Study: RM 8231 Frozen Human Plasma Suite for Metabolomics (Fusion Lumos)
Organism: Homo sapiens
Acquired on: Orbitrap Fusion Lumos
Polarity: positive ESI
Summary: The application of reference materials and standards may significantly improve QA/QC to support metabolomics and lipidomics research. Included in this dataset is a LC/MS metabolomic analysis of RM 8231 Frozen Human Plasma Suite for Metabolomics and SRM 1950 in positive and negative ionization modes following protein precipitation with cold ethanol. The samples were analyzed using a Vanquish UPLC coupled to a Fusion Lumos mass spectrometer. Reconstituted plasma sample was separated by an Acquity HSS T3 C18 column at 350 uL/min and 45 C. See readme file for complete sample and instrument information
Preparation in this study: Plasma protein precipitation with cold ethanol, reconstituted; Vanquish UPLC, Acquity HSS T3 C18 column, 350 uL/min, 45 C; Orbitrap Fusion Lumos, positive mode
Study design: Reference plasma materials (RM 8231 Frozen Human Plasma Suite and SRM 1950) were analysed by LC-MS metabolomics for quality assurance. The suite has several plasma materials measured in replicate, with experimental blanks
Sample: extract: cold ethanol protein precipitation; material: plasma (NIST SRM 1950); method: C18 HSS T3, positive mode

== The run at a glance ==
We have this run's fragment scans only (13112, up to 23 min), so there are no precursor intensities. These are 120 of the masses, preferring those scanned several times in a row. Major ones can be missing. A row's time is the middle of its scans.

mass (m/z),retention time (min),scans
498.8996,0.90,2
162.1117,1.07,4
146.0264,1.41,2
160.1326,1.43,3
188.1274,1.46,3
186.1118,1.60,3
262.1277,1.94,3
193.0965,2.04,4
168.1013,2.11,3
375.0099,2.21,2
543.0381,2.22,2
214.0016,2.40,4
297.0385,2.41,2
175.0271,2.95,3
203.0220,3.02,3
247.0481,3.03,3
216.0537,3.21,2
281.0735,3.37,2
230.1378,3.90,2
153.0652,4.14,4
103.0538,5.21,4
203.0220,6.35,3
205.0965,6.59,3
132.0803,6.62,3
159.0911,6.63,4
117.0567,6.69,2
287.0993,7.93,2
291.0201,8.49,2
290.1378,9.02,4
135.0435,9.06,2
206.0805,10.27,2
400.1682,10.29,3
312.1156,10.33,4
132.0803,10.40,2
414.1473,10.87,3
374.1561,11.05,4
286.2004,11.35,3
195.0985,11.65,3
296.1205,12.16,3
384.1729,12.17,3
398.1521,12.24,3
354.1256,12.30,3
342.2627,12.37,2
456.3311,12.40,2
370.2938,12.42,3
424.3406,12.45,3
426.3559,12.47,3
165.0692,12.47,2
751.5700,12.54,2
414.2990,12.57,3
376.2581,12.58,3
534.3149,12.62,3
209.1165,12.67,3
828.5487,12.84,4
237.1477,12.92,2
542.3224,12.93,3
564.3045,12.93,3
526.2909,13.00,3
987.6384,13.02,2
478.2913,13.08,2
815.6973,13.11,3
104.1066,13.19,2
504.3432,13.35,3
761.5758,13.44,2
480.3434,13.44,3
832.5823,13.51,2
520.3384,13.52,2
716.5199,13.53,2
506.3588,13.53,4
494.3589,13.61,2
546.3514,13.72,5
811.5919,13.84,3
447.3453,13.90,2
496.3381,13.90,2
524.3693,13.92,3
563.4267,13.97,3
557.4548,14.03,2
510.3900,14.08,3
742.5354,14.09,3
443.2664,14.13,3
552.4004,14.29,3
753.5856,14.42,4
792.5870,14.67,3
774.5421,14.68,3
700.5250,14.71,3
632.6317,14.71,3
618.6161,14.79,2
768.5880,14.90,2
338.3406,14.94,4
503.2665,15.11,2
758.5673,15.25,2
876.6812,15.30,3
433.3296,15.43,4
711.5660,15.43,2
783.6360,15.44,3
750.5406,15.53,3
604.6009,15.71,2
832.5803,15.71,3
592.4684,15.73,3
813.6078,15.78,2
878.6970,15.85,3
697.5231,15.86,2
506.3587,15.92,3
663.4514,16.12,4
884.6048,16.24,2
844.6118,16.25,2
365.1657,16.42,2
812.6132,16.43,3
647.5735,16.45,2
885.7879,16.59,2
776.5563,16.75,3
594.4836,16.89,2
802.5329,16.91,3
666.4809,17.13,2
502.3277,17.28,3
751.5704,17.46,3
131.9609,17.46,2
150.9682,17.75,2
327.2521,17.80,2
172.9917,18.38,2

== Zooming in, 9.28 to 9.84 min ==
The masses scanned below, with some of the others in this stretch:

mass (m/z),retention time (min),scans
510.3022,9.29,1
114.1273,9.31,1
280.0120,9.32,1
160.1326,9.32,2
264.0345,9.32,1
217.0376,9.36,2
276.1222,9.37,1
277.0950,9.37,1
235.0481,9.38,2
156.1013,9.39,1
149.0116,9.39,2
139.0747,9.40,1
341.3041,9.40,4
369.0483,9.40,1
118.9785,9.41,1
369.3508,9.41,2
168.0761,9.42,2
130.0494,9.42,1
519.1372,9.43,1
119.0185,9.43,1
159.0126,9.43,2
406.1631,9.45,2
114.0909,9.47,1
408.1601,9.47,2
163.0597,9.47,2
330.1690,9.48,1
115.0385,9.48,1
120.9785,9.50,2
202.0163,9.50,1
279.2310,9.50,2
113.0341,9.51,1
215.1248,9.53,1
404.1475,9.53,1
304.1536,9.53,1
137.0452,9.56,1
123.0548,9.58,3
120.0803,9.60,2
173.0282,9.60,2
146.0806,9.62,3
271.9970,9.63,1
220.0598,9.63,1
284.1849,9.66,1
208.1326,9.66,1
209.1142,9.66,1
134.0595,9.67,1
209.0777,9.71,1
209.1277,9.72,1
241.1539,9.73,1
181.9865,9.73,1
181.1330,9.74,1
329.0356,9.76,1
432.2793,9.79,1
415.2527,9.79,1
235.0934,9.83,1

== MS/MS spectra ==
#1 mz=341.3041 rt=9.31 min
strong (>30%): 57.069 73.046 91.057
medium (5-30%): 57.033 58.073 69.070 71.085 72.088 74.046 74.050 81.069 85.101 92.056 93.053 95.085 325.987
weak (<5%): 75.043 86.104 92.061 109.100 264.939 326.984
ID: Ion formula C21H41O3+; adduct and structure open. A better scan would help confirm this. Much of the strong signal is not assigned to this ion.

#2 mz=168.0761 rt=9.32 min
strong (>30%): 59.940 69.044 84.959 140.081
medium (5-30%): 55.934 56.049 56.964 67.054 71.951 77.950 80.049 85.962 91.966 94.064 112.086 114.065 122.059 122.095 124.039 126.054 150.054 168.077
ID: Best ion formula, uncertain: C7H10N3O2+. Estimated probability 0.74.
Annotated peaks: 56.049 C3H6N+ (C4H4N2O2 lost); 67.054 C5H7+ (C2H3N3O2 lost); 69.044 C3H5N2+ (C4H5NO2 lost); 80.049 C5H6N+ (C2H4N2O2 lost); 94.064 C6H8N+ (CH2N2O2 lost); 112.086 C5H10N3+ (C2O2 lost); 114.065 C4H8N3O+ (C3H2O lost); 124.039 C6H6NO2+ (CH4N2 lost); 126.054 C6H8NO2+ (CH2N2 lost); 140.081 C6H10N3O+ (CO lost); 168.077 C7H10N3O2+ (precursor)

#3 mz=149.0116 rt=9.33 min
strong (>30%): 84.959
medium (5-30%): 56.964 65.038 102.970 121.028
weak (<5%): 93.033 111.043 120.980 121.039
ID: Probably not a sample metabolite as such: calcium adduct ion, CaC3H9O4+. A better scan would help confirm this. Estimated probability 0.94.

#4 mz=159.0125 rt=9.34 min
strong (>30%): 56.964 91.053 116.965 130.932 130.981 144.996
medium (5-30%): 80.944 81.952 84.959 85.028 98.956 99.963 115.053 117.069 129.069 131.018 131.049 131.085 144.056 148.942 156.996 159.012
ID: Mass differences fit CO to 131.018, C2H4 to 130.981, C3H6 to 116.965. Small ions: 85.028 C4H5O2+.

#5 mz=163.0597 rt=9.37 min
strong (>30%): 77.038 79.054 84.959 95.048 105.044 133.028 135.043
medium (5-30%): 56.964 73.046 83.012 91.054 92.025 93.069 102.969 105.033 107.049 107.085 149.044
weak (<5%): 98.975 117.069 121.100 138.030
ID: Best ion formula, uncertain: C6H11O5+.

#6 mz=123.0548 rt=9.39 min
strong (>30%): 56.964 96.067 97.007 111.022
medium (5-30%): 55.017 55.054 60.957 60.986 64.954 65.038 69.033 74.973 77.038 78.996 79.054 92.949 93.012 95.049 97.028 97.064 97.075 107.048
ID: Ion formula C6H7N2O+; adduct and structure open. A better scan would help confirm this. Much of the strong signal is not assigned to this ion.

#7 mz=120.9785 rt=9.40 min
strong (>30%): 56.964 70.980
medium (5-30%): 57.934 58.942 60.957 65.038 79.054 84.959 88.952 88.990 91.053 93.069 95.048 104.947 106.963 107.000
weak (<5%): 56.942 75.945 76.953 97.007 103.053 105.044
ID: Mass differences fit CH4O to 88.952, C2H4O2 to 60.957.

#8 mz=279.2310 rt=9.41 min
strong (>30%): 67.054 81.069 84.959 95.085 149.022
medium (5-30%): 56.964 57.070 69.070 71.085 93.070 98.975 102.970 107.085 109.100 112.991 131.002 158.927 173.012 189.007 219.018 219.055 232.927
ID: Best ion formula, uncertain: C18H31O2+.

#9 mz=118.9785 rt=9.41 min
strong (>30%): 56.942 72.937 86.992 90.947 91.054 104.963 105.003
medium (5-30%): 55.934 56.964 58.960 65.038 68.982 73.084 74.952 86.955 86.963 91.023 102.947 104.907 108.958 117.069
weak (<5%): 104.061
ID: Probably not a sample metabolite as such: iron adduct ion, FeC2H7O2+. Estimated probability 0.97.

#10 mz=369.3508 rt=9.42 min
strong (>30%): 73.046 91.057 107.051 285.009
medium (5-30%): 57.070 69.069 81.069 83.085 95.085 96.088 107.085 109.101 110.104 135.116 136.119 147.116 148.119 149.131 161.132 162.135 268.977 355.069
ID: Ion formula C27H45+; adduct and structure open. A better scan would help confirm this. Much of the strong signal is not assigned to this ion.

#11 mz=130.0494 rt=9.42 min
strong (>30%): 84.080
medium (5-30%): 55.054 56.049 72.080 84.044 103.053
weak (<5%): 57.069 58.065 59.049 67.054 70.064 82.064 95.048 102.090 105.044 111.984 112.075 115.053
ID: Ion C5H8NO3+, likely [M+H]+ of C5H7NO3; structure open.

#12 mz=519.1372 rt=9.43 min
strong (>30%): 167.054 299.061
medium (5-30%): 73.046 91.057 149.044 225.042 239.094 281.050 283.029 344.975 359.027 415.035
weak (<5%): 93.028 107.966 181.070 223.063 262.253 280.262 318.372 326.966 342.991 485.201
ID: Reads as siloxane background ion. Estimated probability 0.95.

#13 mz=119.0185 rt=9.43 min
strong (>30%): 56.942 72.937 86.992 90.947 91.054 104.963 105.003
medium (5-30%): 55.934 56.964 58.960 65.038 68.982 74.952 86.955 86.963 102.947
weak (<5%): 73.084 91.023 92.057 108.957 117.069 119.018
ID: Reads as inorganic or metal-containing ion. Estimated probability 0.80.

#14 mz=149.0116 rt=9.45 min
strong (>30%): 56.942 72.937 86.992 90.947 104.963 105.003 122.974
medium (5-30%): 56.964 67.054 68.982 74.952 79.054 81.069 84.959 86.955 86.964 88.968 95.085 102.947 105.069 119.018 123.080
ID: Probably not a sample metabolite as such: iron adduct ion, FeCH9N4O+. Estimated probability 0.97.

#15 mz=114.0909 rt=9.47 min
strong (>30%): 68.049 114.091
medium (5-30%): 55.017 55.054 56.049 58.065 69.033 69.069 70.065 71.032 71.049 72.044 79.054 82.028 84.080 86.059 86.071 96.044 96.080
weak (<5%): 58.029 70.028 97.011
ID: Ion C6H12NO+, likely [M+H]+ of C6H11NO; structure open. Estimated probability 0.72.
Ranked candidates for C6H11NO [M+H]+: Caprolactam, OC1=NCCCCC1 (33%); 2-imino-4-methylpentanal, CC(C)CC(=N)C=O (5%); 2-iminohexanal, CCCCC(=N)C=O (5%); something else (57%)
Annotated peaks: 55.017 C3H3O+ (C3H9N lost); 55.054 C4H7+ (C2H5NO lost); 56.049 C3H6N+ (C3H6O lost); 58.029 C2H4NO+ (C4H8 lost); 58.065 C3H8N+ (C3H4O lost); 68.049 C4H6N+ (C2H6O lost); 69.033 C4H5O+ (C2H7N lost); 69.069 C5H9+ (CH3NO lost); 70.028 C3H4NO+ (C3H8 lost); 70.065 C4H8N+ (C2H4O lost); 71.049 C4H7O+ (C2H5N lost); 72.044 C3H6NO+ (C3H6 lost); 79.054 C6H7+ (H2O + NH3 lost); 84.080 C5H10N+ (CH2O lost); 86.059 C4H8NO+ (C2H4 lost); 96.080 C6H10N+ (H2O lost); 114.091 C6H12NO+ (precursor)

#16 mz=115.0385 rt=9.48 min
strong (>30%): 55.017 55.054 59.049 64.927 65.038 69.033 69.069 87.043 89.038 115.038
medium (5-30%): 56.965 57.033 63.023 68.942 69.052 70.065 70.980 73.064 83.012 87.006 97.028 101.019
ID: Mass differences fit CO to 87.043, CH4O to 83.012, CH2O2 to 69.033, C2H4O2 to 55.017. Small ions: 97.028 C5H5O2+, 87.043 C4H7O2+, 83.012 C4H3O2+, 69.033 C4H5O+, 65.038 C5H5+, 63.023 C5H3+, 59.049 C3H7O+, 57.033 C3H5O+, 55.054 C4H7+, 55.017 C3H3O+.

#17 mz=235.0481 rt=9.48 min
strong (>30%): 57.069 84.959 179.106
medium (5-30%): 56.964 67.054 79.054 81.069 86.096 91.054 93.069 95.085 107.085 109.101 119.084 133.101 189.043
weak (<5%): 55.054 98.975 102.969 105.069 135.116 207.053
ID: Small ions: 86.096 C5H12N+, 81.069 C6H9+, 79.054 C6H7+, 67.054 C5H7+, 57.069 C4H9+.

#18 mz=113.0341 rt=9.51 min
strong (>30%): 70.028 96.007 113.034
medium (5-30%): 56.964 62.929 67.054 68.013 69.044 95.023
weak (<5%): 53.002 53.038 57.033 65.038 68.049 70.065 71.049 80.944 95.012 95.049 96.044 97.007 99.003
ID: Tentatively Uracil, O=c1cc[nH]c(=O)[nH]1 (C4H4N2O2, [M+H]+). Estimated probability 0.61. Likely class: Diazines.
Ranked candidates for C4H4N2O2 [M+H]+: Uracil, O=c1cc[nH]c(=O)[nH]1 (61%); something else (39%)
Annotated peaks: 68.013 C3H2NO+ (CH3NO lost); 69.044 C3H5N2+ (CO2 lost); 70.028 C3H4NO+ (HNCO lost); 95.023 C4H3N2O+ (H2O lost); 96.007 C4H2NO2+ (NH3 lost); 113.034 C4H5N2O2+ (precursor)

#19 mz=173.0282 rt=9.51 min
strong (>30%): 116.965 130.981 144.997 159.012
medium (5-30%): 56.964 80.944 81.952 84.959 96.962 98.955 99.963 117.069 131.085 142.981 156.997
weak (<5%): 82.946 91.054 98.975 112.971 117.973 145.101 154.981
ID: Reads as inorganic or metal-containing ion. A better scan would help confirm this. Estimated probability 0.78.

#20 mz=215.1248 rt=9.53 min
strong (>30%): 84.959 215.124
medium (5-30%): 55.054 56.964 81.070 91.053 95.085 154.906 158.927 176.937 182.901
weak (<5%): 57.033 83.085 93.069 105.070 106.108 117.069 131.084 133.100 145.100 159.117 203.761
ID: Unknown.

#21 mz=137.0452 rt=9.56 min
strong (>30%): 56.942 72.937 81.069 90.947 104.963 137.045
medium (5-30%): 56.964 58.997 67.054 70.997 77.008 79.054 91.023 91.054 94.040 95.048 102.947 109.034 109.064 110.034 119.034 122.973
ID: Ion formula C5H5N4O+; adduct and structure open. Much of the strong signal is not assigned to this ion.

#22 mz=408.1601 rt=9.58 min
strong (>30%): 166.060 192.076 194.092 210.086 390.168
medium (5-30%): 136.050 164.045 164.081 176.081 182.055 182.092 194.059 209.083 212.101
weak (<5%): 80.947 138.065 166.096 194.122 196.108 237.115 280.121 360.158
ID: Best ion formula, uncertain: C19H25ClN5O3+. The selected precursor is its M+2 isotope peak. Estimated probability 0.50.

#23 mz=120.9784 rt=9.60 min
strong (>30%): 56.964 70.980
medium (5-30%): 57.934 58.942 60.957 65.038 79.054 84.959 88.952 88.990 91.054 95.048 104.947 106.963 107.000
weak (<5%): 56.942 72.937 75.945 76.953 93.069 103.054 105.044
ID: Mass differences fit CH4O to 88.952, C2H4O2 to 60.957.

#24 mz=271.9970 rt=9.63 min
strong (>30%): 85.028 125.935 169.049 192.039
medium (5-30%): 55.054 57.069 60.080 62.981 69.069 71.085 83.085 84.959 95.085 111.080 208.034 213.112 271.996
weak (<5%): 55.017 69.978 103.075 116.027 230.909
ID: Mass differences fit SO3 to 192.039. Small ions: 85.028 C4H5O2+, 71.085 C5H11+, 69.069 C5H9+, 60.080 C3H10N+, 57.069 C4H9+, 55.054 C4H7+. Often a marker: 85.028 (the acylcarnitine marker); isomers are possible.

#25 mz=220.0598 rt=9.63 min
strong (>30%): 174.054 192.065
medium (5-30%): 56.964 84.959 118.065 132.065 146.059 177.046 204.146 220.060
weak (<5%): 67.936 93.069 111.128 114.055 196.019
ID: Tentatively 4-hydroxy-8-methoxyquinoline-2-carboxylic acid, COc1cccc2c(O)cc(C(=O)O)nc12 (C11H9NO4, [M+H]+). Estimated probability 0.53. Likely class: Quinolines and derivatives.
Ranked candidates for C11H9NO4 [M+H]+: 4-hydroxy-8-methoxyquinoline-2-carboxylic acid, COc1cccc2c(O)cc(C(=O)O)nc12 (53%); something else (47%)
Annotated peaks: 118.065 C8H8N+ (C3H2O4 lost); 146.059 C9H8NO+ (C2H2O3 lost); 174.054 C10H8NO2+ (CH2O2 lost); 192.065 C10H10NO3+ (CO lost); 220.060 C11H10NO4+ (precursor)

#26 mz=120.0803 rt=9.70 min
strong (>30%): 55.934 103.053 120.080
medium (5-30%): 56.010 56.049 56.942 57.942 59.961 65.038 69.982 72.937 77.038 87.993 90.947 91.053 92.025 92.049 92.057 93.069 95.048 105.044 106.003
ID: Ion formula C8H10N+; adduct and structure open.

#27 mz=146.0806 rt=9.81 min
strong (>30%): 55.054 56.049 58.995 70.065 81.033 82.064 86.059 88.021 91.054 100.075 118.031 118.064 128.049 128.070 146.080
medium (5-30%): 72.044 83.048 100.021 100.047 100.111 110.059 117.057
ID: Best ion formula, uncertain: C6H12NO3+. Estimated probability 0.51.
Annotated peaks: 55.054 C4H7+ (C2H5NO3 lost); 56.049 C3H6N+ (C3H6O3 lost); 70.065 C4H8N+ (C2H4O3 lost); 72.044 C3H6NO+ (C3H6O2 lost); 81.033 C5H5O+; 82.064 C5H8N+ (CH2O2 + H2O lost); 83.048 C5H7O+ (CH5NO2 lost); 86.059 C4H8NO+ (C2H4O2 lost); 100.075 C5H10NO+ (CH2O2 lost); 110.059 C6H8NO+ (2 H2O lost); 128.070 C6H10NO2+ (H2O lost); 146.080 C6H12NO3+ (precursor)

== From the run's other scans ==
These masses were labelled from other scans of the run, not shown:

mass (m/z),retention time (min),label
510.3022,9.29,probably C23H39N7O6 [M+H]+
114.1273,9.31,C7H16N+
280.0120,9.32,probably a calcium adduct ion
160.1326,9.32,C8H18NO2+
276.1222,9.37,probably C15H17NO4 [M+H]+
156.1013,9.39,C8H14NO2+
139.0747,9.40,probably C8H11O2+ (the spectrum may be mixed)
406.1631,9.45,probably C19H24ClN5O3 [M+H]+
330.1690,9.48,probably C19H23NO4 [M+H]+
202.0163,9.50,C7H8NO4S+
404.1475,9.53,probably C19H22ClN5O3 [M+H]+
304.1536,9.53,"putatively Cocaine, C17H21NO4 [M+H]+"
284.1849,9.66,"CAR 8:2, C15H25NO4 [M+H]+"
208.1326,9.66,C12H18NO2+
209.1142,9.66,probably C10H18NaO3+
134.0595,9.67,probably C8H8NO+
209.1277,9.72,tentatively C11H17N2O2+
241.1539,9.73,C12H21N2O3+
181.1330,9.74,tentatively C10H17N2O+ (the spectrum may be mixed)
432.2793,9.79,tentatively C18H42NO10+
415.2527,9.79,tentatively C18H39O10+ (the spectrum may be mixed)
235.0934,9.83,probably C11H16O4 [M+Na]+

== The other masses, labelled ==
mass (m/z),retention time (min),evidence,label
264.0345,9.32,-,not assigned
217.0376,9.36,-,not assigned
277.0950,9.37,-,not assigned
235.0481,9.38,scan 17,not assigned
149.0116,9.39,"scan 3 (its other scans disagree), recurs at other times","probably a calcium adduct ion (perhaps background, or a peak's tail)"
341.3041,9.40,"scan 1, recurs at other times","probably C21H41O3+ (the spectrum may be mixed) (perhaps background, or a peak's tail)"
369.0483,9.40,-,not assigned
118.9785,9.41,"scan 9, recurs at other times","probably an iron adduct ion (perhaps background, or a peak's tail)"
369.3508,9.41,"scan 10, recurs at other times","probably C27H45+ (the spectrum may be mixed) (perhaps background, or a peak's tail)"
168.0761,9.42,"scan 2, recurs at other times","tentatively C7H10N3O2+ (perhaps background, or a peak's tail)"
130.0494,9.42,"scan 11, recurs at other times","probably C5H7NO3 [M+H]+ (perhaps background, or a peak's tail)"
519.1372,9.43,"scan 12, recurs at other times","probably a siloxane background ion (perhaps background, or a peak's tail)"
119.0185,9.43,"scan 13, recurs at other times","probably an inorganic or metal-containing ion (perhaps background, or a peak's tail)"
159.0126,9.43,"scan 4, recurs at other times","not assigned (perhaps background, or a peak's tail)"
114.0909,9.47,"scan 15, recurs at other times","probably C6H11NO [M+H]+ (perhaps background, or a peak's tail)"
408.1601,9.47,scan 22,perhaps an isotope peak of C19H25ClN5O3+
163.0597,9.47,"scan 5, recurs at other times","tentatively C6H11O5+ (perhaps background, or a peak's tail)"
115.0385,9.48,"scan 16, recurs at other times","not assigned (perhaps background, or a peak's tail)"
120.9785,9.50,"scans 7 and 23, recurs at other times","not assigned (perhaps background, or a peak's tail)"
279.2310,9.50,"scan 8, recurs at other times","tentatively C18H31O2+ (perhaps background, or a peak's tail)"
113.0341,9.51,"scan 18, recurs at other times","tentatively Uracil, C4H4N2O2 [M+H]+ (perhaps background, or a peak's tail)"
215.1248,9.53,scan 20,not assigned
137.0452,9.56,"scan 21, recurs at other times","probably C5H5N4O+ (the spectrum may be mixed) (perhaps background, or a peak's tail)"
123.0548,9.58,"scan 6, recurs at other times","probably C6H7N2O+ (the spectrum may be mixed) (perhaps background, or a peak's tail)"
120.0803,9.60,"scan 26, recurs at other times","probably C8H10N+ (perhaps background, or a peak's tail)"
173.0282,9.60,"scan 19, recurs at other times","probably an inorganic or metal-containing ion (perhaps background, or a peak's tail)"
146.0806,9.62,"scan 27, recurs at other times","tentatively C6H12NO3+ (perhaps background, or a peak's tail)"
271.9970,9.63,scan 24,not assigned
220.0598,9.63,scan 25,"tentatively 4-hydroxy-8-methoxyquinoline-2-carboxylic acid, C11H9NO4 [M+H]+"
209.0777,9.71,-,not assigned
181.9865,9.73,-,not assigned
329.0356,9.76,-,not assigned